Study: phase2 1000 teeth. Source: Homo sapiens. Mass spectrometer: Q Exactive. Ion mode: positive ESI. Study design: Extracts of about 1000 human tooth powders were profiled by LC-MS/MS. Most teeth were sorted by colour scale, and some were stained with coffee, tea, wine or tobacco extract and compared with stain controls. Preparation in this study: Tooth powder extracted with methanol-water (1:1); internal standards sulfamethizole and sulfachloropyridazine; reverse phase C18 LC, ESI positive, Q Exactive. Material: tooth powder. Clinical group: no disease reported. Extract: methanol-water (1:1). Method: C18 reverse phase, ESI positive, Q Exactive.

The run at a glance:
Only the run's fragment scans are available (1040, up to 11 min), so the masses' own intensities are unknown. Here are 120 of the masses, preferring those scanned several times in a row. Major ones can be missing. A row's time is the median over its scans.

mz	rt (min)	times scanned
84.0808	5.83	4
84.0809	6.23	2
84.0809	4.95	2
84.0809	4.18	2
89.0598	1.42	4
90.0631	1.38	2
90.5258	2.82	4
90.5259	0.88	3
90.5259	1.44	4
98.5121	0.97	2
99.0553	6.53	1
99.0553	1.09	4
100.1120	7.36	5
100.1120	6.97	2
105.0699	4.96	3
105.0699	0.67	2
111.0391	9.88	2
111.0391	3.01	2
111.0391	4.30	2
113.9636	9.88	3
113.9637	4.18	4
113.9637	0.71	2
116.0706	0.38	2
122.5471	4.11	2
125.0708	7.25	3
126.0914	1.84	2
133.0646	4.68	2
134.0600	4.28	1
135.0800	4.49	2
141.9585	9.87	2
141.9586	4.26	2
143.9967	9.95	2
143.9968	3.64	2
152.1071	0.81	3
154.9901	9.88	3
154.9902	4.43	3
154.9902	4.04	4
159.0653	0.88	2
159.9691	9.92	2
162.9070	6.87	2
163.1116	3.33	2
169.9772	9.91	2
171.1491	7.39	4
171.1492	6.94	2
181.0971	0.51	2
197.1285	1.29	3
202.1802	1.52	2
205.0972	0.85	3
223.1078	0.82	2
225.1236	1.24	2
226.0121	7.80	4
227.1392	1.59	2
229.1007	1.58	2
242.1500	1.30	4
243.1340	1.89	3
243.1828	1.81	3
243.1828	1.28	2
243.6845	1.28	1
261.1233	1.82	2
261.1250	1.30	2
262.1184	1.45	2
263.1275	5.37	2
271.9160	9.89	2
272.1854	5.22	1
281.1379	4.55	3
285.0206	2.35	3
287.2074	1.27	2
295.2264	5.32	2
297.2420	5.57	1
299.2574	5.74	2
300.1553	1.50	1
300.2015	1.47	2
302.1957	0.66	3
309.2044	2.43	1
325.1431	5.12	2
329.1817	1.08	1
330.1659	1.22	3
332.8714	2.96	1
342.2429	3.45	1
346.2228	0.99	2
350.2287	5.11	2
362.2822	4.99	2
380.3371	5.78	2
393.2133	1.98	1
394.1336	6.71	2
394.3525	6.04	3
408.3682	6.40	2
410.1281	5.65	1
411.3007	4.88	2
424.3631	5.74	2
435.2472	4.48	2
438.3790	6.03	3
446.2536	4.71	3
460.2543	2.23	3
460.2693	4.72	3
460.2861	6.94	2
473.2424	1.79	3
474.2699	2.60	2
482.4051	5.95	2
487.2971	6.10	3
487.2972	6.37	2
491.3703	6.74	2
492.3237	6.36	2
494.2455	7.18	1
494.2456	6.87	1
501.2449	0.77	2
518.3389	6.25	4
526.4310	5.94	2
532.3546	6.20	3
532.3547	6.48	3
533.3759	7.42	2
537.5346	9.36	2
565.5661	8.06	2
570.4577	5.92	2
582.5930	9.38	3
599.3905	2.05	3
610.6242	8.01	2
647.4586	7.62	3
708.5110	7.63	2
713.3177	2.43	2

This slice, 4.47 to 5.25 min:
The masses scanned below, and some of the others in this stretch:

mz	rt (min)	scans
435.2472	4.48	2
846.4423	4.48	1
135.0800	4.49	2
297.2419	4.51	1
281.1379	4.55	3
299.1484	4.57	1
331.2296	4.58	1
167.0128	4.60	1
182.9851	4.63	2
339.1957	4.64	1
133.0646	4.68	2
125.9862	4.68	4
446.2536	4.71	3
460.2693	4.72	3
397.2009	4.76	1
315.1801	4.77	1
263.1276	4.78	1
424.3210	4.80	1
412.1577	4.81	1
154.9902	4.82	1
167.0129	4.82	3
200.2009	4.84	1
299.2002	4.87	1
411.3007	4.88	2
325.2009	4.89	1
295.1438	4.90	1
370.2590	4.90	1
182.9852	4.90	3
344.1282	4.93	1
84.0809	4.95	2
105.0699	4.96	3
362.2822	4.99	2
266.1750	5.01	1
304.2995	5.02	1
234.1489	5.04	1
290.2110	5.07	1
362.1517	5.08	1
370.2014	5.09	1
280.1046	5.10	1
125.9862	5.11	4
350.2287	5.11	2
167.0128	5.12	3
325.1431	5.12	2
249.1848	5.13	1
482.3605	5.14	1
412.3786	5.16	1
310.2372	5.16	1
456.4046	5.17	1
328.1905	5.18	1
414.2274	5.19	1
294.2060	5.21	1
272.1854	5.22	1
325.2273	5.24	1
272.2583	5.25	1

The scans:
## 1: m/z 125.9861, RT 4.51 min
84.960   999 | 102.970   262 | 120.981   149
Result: Likely calcium adduct ion: CaC3H4NO2+.

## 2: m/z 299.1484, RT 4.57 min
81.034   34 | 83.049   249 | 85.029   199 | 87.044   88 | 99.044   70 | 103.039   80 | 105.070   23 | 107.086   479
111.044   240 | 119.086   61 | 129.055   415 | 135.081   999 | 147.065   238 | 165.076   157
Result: Likely formula C15H22O6 ([M+H]+, ion C15H23O6+).
Possible structures for C15H22O6 [M+H]+ (probability):
  11% Cc1ccc(C2OCC(O)C(C(O)C(O)CO)O2)cc1C
  8% Cc1ccc(C2OC(CO)C(O)C(C(O)CO)O2)cc1C
  6% Cc1ccc(C2OCC(O)C(C(O)C(O)CO)O2)c(C)c1
  75% none of these
Fragment ions:
  83.049 C5H7O+
  85.029 C4H5O2+
  87.044 C4H7O2+
  99.044 C5H7O2+
  103.039 C4H7O3+
  107.086 C8H11+
  111.044 C6H7O2+
  119.086 C9H11+
  129.055 C6H9O3+
  135.081 C9H11O+
  147.065 C6H11O4+
  165.076 C6H13O5+

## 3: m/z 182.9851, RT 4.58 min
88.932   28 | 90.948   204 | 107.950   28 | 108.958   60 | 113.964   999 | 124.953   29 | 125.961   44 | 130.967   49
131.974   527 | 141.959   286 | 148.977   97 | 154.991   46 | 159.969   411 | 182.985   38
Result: Likely iron adduct ion: FeC5H7N2O2+.

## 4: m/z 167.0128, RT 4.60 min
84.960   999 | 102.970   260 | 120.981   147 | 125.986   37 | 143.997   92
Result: Likely inorganic or metal-containing ion.

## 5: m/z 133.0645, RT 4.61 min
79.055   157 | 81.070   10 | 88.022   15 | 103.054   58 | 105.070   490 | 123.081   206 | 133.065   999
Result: Ion formula C9H9O+; adduct and structure open.
Fragment ions:
  79.055 C6H7+ loss of C3H2O
  103.054 C8H7+ loss of CH2O
  105.070 C8H9+ loss of CO
  133.065 C9H9O+ precursor

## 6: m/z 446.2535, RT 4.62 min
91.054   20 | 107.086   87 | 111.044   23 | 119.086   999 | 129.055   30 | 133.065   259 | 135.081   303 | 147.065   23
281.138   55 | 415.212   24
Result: Likely formula C25H32O6 ([M+NH4]+, ion C25H36NO6+).
Possible structures for C25H32O6 [M+NH4]+ (probability):
  13% Cc1ccc(C2OC(C(O)CO)C3OC(c4ccc(C)c(C)c4)OC(C)C3O2)cc1C
  9% Cc1ccc(C2OC3COC(c4ccc(C(C)C)cc4)OC3C(C(O)CO)O2)cc1C
  5% Cc1ccc(C2OCC3OC(c4ccc(C(C)C)cc4)OC(C(O)CO)C3O2)cc1C
  73% none of these
Fragment ions:
  107.086 C8H11+
  119.086 C9H11+
  133.065 C9H9O+
  135.081 C9H11O+
  281.138 C15H21O5+

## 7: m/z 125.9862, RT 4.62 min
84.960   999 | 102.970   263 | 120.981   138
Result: Likely calcium adduct ion: CaC3H4NO2+.

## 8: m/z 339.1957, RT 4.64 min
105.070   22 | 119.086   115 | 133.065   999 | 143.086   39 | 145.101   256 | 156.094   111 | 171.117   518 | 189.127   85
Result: Ion formula C22H27O3+; adduct and structure open. Class: Benzene and substituted derivatives.
Fragment ions:
  119.086 C9H11+
  133.065 C9H9O+
  145.101 C11H13+
  156.094 C12H12+•
  171.117 C13H15+
  189.127 C13H17O+

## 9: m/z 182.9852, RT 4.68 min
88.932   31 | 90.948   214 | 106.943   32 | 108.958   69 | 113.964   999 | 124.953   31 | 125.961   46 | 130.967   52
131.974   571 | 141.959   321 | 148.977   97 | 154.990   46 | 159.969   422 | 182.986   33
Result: Likely iron adduct ion: FeC5H7N2O2+.

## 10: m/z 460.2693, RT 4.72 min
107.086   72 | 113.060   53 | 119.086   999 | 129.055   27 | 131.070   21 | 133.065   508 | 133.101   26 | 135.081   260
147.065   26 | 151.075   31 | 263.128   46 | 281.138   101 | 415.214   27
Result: Likely formula C26H34O6 ([M+NH4]+, ion C26H38NO6+). A better scan would help confirm this.
Fragment ions:
  107.086 C8H11+
  113.060 C6H9O2+
  119.086 C9H11+
  133.065 C9H9O+
  135.081 C9H11O+
  263.128 C15H19O4+
  281.138 C15H21O5+

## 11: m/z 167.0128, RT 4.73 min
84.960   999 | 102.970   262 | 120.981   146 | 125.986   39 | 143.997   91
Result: Likely inorganic or metal-containing ion.

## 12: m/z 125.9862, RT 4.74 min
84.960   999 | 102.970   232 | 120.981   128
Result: Likely calcium adduct ion: CaC3H4NO2+.

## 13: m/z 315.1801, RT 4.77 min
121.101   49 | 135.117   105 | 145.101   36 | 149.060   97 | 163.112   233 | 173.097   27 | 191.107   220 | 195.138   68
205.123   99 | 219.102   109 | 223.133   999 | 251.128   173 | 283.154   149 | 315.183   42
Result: Likely formula C16H26O6 ([M+H]+, ion C16H27O6+).
Fragment ions:
  121.101 C9H13+
  135.117 C10H15+
  149.060 C9H9O2+
  163.112 C11H15O+
  195.138 C12H19O2+
  205.123 C13H17O2+
  219.102 C13H15O3+
  223.133 C13H19O3+ loss of C3H8O3
  251.128 C14H19O4+
  283.154 C15H23O5+ loss of CH4O
  315.183 C16H27O6+ precursor

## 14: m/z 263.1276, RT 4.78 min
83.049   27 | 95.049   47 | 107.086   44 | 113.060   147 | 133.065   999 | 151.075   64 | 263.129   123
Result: Ion formula C15H19O4+; adduct and structure open.
Fragment ions:
  95.049 C6H7O+
  107.086 C8H11+
  113.060 C6H9O2+
  133.065 C9H9O+
  151.075 C9H11O2+
  263.129 C15H19O4+ precursor

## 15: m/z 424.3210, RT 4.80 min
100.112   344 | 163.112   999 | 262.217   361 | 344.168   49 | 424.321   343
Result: Likely formula C28H41NO2 ([M+H]+, ion C28H42NO2+).
Possible structures for C28H41NO2 [M+H]+ (probability):
  49% CC(C)(C)c1ccc(O)c(CN(Cc2cc(C(C)(C)C)ccc2O)C2CCCCC2)c1
  5% Cc1cc(CN(Cc2cc(C)cc(C(C)C)c2O)C2CCCCC2)c(O)c(C(C)C)c1 (in silico)
  46% none of these
Fragment ions:
  100.112 C6H14N+
  163.112 C11H15O+
  262.217 C17H28NO+
  424.321 C28H42NO2+ precursor

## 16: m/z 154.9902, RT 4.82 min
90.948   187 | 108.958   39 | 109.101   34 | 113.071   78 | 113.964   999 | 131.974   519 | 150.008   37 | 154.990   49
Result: Likely inorganic or metal-containing ion.

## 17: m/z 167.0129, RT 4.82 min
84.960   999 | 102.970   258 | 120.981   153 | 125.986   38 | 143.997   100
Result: Likely inorganic or metal-containing ion.

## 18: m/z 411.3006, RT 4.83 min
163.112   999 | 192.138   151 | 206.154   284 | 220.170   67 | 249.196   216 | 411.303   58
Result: Tentatively Cc1cc(CN2CCCN(Cc3cc(C)cc(C(C)C)c3O)C2)c(O)c(C(C)C)c1 or a related isomer (C26H38N2O2, [M+H]+).
Possible structures for C26H38N2O2 [M+H]+ (probability):
  34% Cc1cc(CN2CCCN(Cc3cc(C)cc(C(C)C)c3O)C2)c(O)c(C(C)C)c1
  17% CC(C)(C)c1ccc(O)c(CN2CCCN(Cc3cc(C(C)(C)C)ccc3O)C2)c1
  7% Cc1c(C)c(CN2CCCN(Cc3c(C)c(C)c(O)c(C)c3C)C2)c(C)c(C)c1O
  5% Cc1cc(CN2CCCN(Cc3cc(C)c(O)c(C(C)C)c3)C2)cc(C(C)C)c1O
  37% none of these
Fragment ions:
  163.112 C11H15O+
  192.138 C12H18NO+
  206.154 C13H20NO+
  220.170 C14H22NO+
  249.196 C15H25N2O+
  411.303 C26H39N2O2+ precursor

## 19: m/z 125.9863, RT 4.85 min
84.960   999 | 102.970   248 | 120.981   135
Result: Likely calcium adduct ion: CaC3H4NO2+.

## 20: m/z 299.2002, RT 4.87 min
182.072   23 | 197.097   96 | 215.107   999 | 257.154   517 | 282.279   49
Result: Best ion formula, uncertain: C20H27O2+.
Fragment ions:
  197.097 C14H13O+
  215.107 C14H15O2+ loss of C6H12
  257.154 C17H21O2+ loss of C3H6

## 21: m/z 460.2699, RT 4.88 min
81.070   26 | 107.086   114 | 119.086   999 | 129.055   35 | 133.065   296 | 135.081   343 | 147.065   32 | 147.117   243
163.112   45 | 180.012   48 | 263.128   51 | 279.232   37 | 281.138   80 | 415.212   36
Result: Best ion formula, uncertain: C26H38NO6+. A better scan would help confirm this.
Fragment ions:
  107.086 C8H11+
  119.086 C9H11+
  133.065 C9H9O+
  135.081 C9H11O+
  147.117 C11H15+
  163.112 C11H15O+
  263.128 C15H19O4+
  281.138 C15H21O5+

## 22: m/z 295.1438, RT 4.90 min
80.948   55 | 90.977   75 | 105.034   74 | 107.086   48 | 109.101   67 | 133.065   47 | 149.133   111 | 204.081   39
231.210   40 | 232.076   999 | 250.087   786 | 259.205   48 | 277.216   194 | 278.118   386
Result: [M+NH4]+ of C18H15NO2. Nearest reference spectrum Ethyl 2-cyano-3,3-diphenylacrylate, c1ccc(C(=C(C#N)C(=O)OCC)c2ccccc2)cc1; the fit is partial, so an isomer is as likely.
Fragment ions:
  105.034 C7H5O+
  204.081 C15H10N+ loss of C3H9NO2
  232.076 C16H10NO+
  250.087 C16H12NO2+ loss of C2H7N
  278.118 C18H16NO2+ loss of NH3

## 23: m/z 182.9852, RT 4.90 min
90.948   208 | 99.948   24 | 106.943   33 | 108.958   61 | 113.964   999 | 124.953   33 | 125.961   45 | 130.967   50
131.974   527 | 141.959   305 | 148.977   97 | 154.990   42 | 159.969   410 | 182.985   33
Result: Likely iron adduct ion: FeC5H7N2O2+.

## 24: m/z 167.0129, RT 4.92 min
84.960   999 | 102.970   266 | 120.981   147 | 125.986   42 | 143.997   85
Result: Likely inorganic or metal-containing ion.

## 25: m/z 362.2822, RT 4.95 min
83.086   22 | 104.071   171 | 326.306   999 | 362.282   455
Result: Best ion formula, uncertain: C20H41ClNO2+.
Possible structures for C20H40ClNO2 [M+H]+ (probability):
  15% CCCCCCCCCCCCCCC(Cl)C[N+](C)(C)CC(=O)[O-] (in silico)
  85% none of these
Fragment ions:
  104.071 C4H10NO2+
  326.306 C20H40NO2+ loss of HCl
  362.282 C20H41ClNO2+ precursor

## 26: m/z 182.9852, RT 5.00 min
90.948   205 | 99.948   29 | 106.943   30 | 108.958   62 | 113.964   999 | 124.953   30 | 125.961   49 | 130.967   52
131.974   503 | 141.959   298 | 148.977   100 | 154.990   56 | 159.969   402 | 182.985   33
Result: Likely iron adduct ion: FeC5H7N2O2+.

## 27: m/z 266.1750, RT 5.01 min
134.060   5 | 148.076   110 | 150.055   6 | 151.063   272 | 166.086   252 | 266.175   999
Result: Likely formula C15H23NO3 ([M+H]+, ion C15H24NO3+).
Possible structures for C15H23NO3 [M+H]+ (probability):
  46% 2-butoxyethyl 4-(dimethylamino)benzoate, CCCCOCCOC(=O)c1ccc(N(C)C)cc1
  23% 6-hydroxyhexyl 4-(dimethylamino)benzoate, CN(C)c1ccc(C(=O)OCCCCCCO)cc1
  31% none of these
Fragment ions:
  148.076 C9H10NO+
  151.063 C8H9NO2+•
  166.086 C9H12NO2+
  266.175 C15H24NO3+ precursor

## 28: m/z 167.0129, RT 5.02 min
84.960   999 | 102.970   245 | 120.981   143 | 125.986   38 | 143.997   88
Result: Likely inorganic or metal-containing ion.

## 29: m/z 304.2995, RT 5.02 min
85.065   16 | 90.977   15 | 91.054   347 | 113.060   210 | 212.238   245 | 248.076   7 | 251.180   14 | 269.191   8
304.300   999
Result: Benzododecinium, CCCCCCCCCCCC[N+](C)(C)Cc1ccccc1 or a close isomer (C21H38N, [M]+).
Fragment ions:
  91.054 C7H7+
  212.238 C14H30N+ loss of C7H8
  304.300 C21H38N+ precursor

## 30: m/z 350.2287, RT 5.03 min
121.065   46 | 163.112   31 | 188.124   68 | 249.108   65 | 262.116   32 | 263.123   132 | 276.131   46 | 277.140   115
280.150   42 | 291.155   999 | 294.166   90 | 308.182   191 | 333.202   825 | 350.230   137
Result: Best ion formula, uncertain: C18H33NNaO4+. This ion alone may not settle the call.

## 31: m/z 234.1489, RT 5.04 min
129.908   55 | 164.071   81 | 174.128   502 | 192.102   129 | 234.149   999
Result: Ion formula C14H20NO2+; adduct and structure open.
Fragment ions:
  164.071 C9H10NO2+ loss of C5H10
  174.128 C12H16N+ loss of C2H4O2
  192.102 C11H14NO2+ loss of C3H6
  234.149 C14H20NO2+ precursor

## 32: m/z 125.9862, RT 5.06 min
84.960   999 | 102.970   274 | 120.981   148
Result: Likely calcium adduct ion: CaC3H4NO2+.

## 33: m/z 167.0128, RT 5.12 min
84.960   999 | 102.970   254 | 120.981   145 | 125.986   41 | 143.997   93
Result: Likely inorganic or metal-containing ion.

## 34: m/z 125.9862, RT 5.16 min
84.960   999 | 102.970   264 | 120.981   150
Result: Likely calcium adduct ion: CaC3H4NO2+.

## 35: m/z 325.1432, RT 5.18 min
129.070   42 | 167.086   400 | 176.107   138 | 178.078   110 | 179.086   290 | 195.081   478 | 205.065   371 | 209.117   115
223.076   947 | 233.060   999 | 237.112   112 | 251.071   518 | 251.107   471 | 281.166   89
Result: Likely formula C20H20O4 ([M+H]+, ion C20H21O4+).
Possible structures for C20H20O4 [M+H]+ (probability):
  34% diethyl (E)-2,3-diphenylbut-2-enedioate, CCOC(=O)C(=C(C(=O)OCC)c1ccccc1)c1ccccc1
  66% none of these
Fragment ions:
  129.070 C10H9+
  167.086 C13H11+
  178.078 C14H10+•
  179.086 C14H11+
  195.081 C14H11O+
  205.065 C15H9O+
  209.117 C12H17O3+
  223.076 C15H11O2+
  237.112 C13H17O4+ loss of C7H4
  251.071 C16H11O3+ loss of C4H10O
  251.107 C17H15O2+ loss of C3H6O2

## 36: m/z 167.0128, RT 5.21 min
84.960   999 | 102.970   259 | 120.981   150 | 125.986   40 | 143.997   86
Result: Likely inorganic or metal-containing ion.

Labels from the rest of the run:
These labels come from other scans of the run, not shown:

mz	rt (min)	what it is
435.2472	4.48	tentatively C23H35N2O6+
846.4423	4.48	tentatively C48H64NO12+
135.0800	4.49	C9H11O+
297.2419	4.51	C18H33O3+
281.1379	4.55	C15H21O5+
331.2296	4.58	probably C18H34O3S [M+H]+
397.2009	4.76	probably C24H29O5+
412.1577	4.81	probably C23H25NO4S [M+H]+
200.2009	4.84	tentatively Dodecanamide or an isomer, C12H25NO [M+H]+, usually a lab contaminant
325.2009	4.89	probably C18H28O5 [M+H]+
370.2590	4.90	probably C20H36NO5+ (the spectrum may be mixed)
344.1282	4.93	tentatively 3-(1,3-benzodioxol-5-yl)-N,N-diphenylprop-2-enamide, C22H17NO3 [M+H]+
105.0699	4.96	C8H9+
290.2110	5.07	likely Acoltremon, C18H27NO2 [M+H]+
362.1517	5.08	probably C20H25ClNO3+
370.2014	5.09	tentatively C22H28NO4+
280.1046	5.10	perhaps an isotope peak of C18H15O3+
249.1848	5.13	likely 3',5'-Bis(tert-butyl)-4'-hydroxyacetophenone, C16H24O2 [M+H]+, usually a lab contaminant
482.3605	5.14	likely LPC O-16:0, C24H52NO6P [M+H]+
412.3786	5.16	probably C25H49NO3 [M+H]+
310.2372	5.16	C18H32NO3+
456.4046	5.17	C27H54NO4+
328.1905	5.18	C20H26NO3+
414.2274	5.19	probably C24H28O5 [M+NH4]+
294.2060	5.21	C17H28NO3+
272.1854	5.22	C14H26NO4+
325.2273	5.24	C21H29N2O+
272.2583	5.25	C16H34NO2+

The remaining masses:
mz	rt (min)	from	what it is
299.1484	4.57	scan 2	probably C15H22O6 [M+H]+
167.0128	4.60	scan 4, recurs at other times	probably an inorganic or metal-containing ion (perhaps background, or a peak's tail)
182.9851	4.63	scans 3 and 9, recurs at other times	probably an iron adduct ion (perhaps background, or a peak's tail)
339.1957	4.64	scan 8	C22H27O3+
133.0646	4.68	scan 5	C9H9O+
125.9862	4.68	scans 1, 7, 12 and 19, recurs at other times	probably a calcium adduct ion (perhaps background, or a peak's tail)
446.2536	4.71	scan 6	probably C25H32O6 [M+NH4]+
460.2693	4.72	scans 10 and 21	probably C26H34O6 [M+NH4]+
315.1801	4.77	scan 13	probably C16H26O6 [M+H]+
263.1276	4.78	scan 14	C15H19O4+
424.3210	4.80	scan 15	probably C28H41NO2 [M+H]+
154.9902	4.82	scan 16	probably an inorganic or metal-containing ion
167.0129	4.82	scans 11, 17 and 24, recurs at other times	probably an inorganic or metal-containing ion (perhaps background, or a peak's tail)
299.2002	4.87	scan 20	tentatively C20H27O2+
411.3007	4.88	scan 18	tentatively Cc1cc(CN2CCCN(Cc3cc(C)cc(C(C)C)c3O)C2)c(O)c(C(C)C)c1 or an isomer, C26H38N2O2 [M+H]+
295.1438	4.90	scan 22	tentatively Ethyl 2-cyano-3,3-diphenylacrylate or an isomer, C18H15NO2 [M+NH4]+
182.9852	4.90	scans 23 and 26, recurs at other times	probably an iron adduct ion (perhaps background, or a peak's tail)
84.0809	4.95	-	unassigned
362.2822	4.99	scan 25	tentatively C20H41ClNO2+
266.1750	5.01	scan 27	probably C15H23NO3 [M+H]+
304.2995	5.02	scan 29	Benzododecinium or an isomer, C21H38N [M]+, usually a lab contaminant
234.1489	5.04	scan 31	C14H20NO2+
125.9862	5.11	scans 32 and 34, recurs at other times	probably a calcium adduct ion (perhaps background, or a peak's tail)
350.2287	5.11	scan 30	tentatively C18H33NNaO4+
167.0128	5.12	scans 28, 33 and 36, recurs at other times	probably an inorganic or metal-containing ion (perhaps background, or a peak's tail)
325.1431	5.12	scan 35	probably C20H20O4 [M+H]+